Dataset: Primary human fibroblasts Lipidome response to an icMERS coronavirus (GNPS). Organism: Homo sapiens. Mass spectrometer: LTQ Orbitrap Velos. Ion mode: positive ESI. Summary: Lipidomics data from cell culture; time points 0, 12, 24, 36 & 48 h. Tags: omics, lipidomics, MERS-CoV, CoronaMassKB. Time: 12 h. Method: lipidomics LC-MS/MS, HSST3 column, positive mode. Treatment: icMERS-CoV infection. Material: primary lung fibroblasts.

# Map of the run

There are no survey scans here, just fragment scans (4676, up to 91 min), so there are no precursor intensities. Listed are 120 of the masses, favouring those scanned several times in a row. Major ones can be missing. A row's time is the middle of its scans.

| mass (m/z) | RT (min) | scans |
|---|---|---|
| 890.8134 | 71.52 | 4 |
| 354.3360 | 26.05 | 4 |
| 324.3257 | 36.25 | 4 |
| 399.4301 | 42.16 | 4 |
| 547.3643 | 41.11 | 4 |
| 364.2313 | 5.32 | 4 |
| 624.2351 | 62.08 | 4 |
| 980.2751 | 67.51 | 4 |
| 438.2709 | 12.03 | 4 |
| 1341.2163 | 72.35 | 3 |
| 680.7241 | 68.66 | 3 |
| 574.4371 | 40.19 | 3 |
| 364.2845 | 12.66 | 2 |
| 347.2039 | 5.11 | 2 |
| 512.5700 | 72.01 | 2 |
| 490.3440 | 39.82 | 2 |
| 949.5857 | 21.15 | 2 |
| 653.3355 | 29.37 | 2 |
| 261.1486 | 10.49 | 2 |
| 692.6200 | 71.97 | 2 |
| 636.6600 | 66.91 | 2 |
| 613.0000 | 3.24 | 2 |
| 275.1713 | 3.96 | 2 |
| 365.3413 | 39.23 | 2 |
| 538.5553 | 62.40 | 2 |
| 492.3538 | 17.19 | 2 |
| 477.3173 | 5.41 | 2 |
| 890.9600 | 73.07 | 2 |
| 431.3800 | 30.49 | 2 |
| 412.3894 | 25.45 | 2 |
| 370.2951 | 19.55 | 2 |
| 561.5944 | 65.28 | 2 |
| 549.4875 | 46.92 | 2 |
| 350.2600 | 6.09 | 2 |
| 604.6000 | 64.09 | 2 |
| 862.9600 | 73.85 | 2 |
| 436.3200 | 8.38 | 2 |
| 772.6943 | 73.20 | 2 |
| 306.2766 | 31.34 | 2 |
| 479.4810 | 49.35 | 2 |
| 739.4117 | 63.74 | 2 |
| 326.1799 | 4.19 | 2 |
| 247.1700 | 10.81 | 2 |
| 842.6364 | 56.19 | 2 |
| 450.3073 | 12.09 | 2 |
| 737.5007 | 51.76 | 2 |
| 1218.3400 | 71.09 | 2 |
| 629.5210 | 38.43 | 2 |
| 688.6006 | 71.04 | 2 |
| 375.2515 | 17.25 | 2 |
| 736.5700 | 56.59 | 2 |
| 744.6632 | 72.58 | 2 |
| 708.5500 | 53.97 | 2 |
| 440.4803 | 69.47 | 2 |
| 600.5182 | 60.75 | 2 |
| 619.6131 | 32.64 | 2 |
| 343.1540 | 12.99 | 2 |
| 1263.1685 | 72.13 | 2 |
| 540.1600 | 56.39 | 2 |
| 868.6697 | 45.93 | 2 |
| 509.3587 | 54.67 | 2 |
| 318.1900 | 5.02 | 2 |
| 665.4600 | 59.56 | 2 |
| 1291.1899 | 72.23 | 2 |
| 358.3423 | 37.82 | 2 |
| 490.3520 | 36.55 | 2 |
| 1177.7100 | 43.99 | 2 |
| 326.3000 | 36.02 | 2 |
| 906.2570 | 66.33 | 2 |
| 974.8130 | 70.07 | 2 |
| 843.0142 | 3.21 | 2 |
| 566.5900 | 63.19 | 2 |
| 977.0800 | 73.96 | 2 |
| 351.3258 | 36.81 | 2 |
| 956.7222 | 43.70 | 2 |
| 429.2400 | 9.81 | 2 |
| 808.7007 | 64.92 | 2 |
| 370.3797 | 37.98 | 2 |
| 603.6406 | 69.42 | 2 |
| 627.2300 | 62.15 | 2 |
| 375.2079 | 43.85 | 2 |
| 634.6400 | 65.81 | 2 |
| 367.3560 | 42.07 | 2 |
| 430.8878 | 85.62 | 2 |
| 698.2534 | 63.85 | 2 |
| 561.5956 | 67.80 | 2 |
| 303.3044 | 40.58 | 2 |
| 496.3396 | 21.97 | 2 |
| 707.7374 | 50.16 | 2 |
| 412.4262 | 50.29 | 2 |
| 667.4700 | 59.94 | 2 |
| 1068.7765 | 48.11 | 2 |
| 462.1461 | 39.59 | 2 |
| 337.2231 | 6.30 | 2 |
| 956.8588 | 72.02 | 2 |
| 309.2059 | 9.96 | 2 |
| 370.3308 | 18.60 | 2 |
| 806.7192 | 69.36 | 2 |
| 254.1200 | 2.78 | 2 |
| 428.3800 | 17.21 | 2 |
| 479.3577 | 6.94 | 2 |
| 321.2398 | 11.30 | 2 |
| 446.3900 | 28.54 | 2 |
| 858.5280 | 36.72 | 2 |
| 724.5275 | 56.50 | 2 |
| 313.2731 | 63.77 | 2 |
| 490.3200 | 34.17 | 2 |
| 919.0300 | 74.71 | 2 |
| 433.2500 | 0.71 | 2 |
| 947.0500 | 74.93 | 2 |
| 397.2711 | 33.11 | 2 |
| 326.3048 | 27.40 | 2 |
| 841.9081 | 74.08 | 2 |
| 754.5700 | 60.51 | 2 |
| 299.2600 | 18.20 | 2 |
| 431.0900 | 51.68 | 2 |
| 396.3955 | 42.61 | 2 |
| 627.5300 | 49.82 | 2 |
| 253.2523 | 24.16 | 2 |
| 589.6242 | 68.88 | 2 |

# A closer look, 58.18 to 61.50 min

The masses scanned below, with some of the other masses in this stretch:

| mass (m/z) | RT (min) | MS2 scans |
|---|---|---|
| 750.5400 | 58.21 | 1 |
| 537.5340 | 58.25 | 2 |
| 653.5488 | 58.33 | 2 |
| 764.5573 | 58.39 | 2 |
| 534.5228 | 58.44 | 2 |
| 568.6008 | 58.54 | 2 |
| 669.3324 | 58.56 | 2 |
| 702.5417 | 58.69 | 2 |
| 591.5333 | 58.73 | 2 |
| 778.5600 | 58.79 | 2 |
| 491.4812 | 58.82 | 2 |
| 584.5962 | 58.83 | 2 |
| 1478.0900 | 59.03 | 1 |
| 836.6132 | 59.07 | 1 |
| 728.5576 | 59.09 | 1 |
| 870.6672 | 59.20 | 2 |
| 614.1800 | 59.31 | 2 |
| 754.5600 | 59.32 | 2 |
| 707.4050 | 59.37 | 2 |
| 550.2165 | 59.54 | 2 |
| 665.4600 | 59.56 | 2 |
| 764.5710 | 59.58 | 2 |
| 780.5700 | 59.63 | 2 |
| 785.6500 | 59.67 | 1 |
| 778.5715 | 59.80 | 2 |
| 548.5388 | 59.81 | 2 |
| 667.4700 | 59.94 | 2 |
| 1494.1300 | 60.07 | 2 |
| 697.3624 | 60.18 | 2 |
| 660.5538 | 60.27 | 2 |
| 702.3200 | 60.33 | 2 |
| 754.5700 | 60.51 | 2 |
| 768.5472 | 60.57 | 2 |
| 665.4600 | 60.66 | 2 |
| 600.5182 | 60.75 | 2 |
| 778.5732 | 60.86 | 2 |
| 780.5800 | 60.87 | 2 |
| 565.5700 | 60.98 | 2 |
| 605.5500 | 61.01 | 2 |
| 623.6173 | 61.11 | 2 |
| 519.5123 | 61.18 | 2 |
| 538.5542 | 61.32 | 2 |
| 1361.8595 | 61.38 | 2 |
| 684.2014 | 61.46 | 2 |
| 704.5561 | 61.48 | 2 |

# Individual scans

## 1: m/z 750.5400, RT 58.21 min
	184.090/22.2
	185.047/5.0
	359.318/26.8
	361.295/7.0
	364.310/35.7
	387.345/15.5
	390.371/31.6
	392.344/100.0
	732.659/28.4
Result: Likely the lipid PE O-38:5;O (C43H78NO8P, [M+H-H2O]+). A better scan would help confirm this.
Assigned peaks: 390.371: C26H48NO+; 387.345: C23H47O4+; 359.318: C24H41NO+•

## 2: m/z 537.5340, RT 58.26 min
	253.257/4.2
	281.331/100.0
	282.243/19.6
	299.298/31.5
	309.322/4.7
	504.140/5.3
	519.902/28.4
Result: Ion formula C34H69N2O2+; adduct and structure open. A better scan would help confirm this. Some main peaks are unassigned, so the spectrum may be mixed.

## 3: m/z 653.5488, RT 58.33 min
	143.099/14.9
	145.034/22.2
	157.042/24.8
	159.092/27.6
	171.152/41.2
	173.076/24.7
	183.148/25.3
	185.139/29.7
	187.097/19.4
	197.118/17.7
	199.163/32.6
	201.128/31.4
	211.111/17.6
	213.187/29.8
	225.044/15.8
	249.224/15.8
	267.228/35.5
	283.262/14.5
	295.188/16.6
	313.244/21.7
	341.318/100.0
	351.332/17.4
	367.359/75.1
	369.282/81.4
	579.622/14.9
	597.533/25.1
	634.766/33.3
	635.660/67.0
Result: Ion formula C43H73O4+; adduct and structure open. A better scan would help confirm this.

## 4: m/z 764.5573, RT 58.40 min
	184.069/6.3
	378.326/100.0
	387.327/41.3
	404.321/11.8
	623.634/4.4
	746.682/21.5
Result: Ion formula C44H79NO7P+; adduct and structure open. Likely class: Glycerophospholipids. A better scan would help confirm this.
Assigned peaks: 387.327: C26H43O2+

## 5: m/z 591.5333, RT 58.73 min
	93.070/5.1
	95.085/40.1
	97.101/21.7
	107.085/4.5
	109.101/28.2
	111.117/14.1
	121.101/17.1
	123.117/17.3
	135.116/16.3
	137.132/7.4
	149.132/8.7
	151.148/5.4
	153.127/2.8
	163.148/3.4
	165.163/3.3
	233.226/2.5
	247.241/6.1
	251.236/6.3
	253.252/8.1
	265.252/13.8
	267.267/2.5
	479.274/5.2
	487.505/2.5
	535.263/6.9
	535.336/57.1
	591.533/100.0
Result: Ion formula C38H71O4+; adduct and structure open. Likely class: Glycerolipids.
Assigned peaks: 591.533: C38H71O4+ (precursor); 267.267: C18H35O+; 265.252: C18H33O+; 253.252: C17H33O+; 251.236: C17H31O+; 247.241: C18H31+; 233.226: C17H29+; 165.163: C12H21+; 163.148: C12H19+; 153.127: C10H17O+; 151.148: C11H19+; 149.132: C11H17+; 137.132: C10H17+; 135.116: C10H15+; 123.117: C9H15+; 121.101: C9H13+; 111.117: C8H15+; 109.101: C8H13+; 107.085: C8H11+; 97.101: C7H13+; 95.085: C7H11+; 93.070: C7H9+

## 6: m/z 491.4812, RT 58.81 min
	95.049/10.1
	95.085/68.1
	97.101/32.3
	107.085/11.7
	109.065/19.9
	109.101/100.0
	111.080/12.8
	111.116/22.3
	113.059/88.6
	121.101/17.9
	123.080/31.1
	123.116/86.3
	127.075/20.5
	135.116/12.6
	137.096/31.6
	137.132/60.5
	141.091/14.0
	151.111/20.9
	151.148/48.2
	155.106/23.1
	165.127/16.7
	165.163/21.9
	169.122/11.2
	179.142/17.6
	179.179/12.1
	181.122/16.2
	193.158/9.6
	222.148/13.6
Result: Best ion formula, uncertain: C33H63O2+.
Assigned peaks: 193.158: C13H21O+; 181.122: C11H17O2+; 179.179: C13H23+; 179.142: C12H19O+; 169.122: C10H17O2+; 165.163: C12H21+; 165.127: C11H17O+; 155.106: C9H15O2+; 151.148: C11H19+; 151.111: C10H15O+; 141.091: C8H13O2+; 137.132: C10H17+; 137.096: C9H13O+; 135.116: C10H15+; 127.075: C7H11O2+; 123.116: C9H15+; 123.080: C8H11O+; 121.101: C9H13+; 113.059: C6H9O2+; 111.116: C8H15+; 111.080: C7H11O+; 109.101: C8H13+; 109.065: C7H9O+; 107.085: C8H11+; 97.101: C7H13+; 95.085: C7H11+; 95.049: C6H7O+

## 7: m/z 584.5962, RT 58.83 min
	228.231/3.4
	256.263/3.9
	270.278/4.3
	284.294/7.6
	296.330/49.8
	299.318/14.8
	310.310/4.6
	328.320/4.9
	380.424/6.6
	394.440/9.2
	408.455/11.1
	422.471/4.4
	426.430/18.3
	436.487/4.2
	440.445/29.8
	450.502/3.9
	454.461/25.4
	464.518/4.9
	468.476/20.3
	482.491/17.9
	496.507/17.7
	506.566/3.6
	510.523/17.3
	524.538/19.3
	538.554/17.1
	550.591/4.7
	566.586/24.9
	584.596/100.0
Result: Best ion formula, uncertain: C37H78NO3+.
Assigned peaks: 584.596: C37H78NO3+ (precursor); 566.586: C37H76NO2+ (loss of H2O); 538.554: C35H72NO2+ (loss of C2H6O); 524.538: C34H70NO2+ (loss of C3H8O); 510.523: C33H68NO2+ (loss of C4H10O); 506.566: C35H72N+ (loss of C2H6O3); 496.507: C32H66NO2+ (loss of C5H12O); 482.491: C31H64NO2+; 468.476: C30H62NO2+; 464.518: C32H66N+; 454.461: C29H60NO2+; 450.502: C31H64N+; 440.445: C28H58NO2+; 436.487: C30H62N+; 426.430: C27H56NO2+; 422.471: C29H60N+; 408.455: C28H58N+; 394.440: C27H56N+; 380.424: C26H54N+; 328.320: C20H42NO2+; 310.310: C20H40NO+; 296.330: C20H42N+; 284.294: C18H38NO+; 270.278: C17H36NO+; 256.263: C16H34NO+; 228.231: C14H30NO+

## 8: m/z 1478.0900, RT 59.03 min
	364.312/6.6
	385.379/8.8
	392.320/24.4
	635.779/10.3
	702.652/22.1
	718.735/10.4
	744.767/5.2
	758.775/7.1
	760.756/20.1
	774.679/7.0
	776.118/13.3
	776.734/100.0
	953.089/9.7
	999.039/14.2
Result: Ion formula C82H156N2NaO14P2+; adduct and structure open. This ion alone may not settle the call. Some main peaks are unassigned, so the spectrum may be mixed.

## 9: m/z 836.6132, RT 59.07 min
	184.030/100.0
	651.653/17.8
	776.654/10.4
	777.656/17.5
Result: Best ion formula, uncertain: C48H87NO8P+.

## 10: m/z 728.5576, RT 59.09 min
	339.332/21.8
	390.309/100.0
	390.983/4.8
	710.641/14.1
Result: Best ion formula, uncertain: C41H79NO7P+. A better scan would help confirm this. Some main peaks are unassigned, so the spectrum may be mixed.

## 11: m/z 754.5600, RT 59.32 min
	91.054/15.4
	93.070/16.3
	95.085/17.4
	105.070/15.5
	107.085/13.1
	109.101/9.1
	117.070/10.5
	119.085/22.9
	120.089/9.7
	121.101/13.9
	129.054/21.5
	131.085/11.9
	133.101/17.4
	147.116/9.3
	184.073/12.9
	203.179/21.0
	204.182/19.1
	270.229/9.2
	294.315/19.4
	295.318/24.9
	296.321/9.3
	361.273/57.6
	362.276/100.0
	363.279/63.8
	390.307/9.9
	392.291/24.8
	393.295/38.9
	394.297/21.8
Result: By mass alone: 147.116 C11H15+, 133.101 C10H13+, 131.085 C10H11+, 121.101 C9H13+, 119.085 C9H11+, 117.070 C9H9+, 109.101 C8H13+, 107.085 C8H11+, 105.070 C8H9+, 95.085 C7H11+, 93.070 C7H9+, 91.054 C7H7+. Possible markers: 91.054 (benzyl or tropylium).

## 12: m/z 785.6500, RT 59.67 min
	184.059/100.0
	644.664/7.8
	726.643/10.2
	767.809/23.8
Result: Best ion formula, uncertain: C45H90N2O6P+.

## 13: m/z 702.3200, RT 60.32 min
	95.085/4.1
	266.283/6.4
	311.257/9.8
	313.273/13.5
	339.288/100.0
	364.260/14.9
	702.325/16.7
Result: Tentative formulas, best first: C31H54NNaO13P+, score 0.08.

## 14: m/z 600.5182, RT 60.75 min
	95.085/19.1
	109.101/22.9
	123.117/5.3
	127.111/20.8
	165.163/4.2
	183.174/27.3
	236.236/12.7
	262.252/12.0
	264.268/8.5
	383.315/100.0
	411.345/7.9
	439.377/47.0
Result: triacylglycerol; TG 32:0; C35H66O6; [M+NH4]+. Sum composition; the individual chains are not resolved.
Assigned peaks: 439.377: C27H51O4+; 411.345: C25H47O4+; 383.315: C23H43O4+; 264.268: C18H34N+; 262.252: C18H32N+; 236.236: C16H30N+; 183.174: C12H23O+; 165.163: C12H21+; 127.111: C8H15O+; 123.117: C9H15+; 109.101: C8H13+; 95.085: C7H11+

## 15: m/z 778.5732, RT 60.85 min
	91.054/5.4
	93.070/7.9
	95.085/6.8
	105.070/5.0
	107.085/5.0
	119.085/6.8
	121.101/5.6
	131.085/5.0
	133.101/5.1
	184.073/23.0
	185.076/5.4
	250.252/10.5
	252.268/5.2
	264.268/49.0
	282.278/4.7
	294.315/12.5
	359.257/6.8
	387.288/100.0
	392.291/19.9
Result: Ion formula C45H81NO7P+; adduct and structure open. Likely class: Glycerophospholipids.
Assigned peaks: 387.288: C25H39O3+; 359.257: C23H35O3+; 294.315: C20H40N+; 282.278: C18H36NO+; 264.268: C18H34N+; 252.268: C17H34N+; 250.252: C17H32N+; 184.073: C5H15NO4P+; 133.101: C10H13+; 131.085: C10H11+; 121.101: C9H13+; 119.085: C9H11+; 107.085: C8H11+; 105.070: C8H9+; 95.085: C7H11+; 93.070: C7H9+; 91.054: C7H7+

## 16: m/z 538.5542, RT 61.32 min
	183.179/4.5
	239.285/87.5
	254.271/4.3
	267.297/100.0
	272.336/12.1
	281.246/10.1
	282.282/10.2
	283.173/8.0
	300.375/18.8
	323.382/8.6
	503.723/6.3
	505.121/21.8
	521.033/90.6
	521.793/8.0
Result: Best ion formula, uncertain: C35H72NO2+. Some main peaks are unassigned, so the spectrum may be mixed.

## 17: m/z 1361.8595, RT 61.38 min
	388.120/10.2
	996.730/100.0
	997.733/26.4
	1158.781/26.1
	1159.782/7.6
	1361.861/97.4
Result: Likely formula C68H126N2O23 ([M+Na]+, ion C68H126N2NaO23+).
Chance of each structure for C68H126N2O23 [M+Na]+: Gb4Cer d18:1/24:0, CCCCCCCCCCCCCC=CC(O)C(COC1OC(CO)C(OC2OC(CO)C(OC3OC(CO)C(O)C(OC4OC(CO)C(O)C(O)C4NC(C)=O)C3O)C(O)C2O)C(O)C1O)NC(=O)CCCCCCCCCCCCCCCCCCCCCCC: 12%; not listed: 88%
Assigned peaks: 1361.861: C68H126N2NaO23+ (precursor); 1158.781: C60H113NNaO18+; 388.120: C14H23NNaO10+

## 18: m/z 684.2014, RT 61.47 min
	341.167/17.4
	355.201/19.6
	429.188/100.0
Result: Likely siloxane background ion. A better scan would help confirm this.

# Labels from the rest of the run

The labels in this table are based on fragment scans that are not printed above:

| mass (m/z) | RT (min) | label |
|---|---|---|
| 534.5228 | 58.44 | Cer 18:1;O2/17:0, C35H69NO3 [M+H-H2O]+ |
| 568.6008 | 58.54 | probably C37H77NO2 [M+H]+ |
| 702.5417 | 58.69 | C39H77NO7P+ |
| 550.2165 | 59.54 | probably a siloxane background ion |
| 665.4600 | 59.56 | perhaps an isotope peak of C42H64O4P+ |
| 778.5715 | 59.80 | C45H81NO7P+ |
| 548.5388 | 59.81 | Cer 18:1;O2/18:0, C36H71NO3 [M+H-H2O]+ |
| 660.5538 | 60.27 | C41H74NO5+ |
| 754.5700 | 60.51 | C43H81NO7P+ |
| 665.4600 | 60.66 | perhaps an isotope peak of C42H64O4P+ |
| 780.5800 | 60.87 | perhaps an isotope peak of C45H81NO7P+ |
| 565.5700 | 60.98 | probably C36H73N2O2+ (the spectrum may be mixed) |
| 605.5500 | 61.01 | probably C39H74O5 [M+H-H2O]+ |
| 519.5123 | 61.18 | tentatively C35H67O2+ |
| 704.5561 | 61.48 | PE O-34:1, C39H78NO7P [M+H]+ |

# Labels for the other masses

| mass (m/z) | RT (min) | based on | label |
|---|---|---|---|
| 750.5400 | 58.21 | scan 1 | likely PE O-38:5;O, C43H78NO8P [M+H-H2O]+ |
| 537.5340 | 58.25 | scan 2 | probably C34H69N2O2+ (the spectrum may be mixed) |
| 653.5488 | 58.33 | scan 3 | probably C43H73O4+ |
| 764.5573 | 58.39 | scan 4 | probably C44H79NO7P+ |
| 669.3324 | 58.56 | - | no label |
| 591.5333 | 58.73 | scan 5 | C38H71O4+ |
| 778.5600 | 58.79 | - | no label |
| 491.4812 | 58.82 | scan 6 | tentatively C33H63O2+ |
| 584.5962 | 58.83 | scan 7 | tentatively C37H78NO3+ |
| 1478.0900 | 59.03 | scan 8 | probably C82H156N2NaO14P2+ (the spectrum may be mixed) |
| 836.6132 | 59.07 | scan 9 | tentatively C48H87NO8P+ |
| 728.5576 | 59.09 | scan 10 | tentatively C41H79NO7P+ (the spectrum may be mixed) |
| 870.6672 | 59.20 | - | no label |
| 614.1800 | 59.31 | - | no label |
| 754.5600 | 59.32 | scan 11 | no label |
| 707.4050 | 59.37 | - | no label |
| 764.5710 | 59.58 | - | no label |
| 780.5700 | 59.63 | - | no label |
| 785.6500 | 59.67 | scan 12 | tentatively C45H90N2O6P+ |
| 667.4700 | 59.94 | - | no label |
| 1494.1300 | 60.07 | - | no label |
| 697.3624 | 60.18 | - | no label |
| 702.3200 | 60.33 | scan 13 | no label |
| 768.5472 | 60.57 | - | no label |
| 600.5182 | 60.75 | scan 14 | TG 32:0, C35H66O6 [M+NH4]+ |
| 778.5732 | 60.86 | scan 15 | C45H81NO7P+ |
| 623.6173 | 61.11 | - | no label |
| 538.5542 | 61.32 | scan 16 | tentatively C35H72NO2+ (the spectrum may be mixed) |
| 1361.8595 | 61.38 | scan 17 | probably C68H126N2O23 [M+Na]+ |
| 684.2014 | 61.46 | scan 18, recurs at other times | probably a siloxane background ion (perhaps background, or a peak's tail) |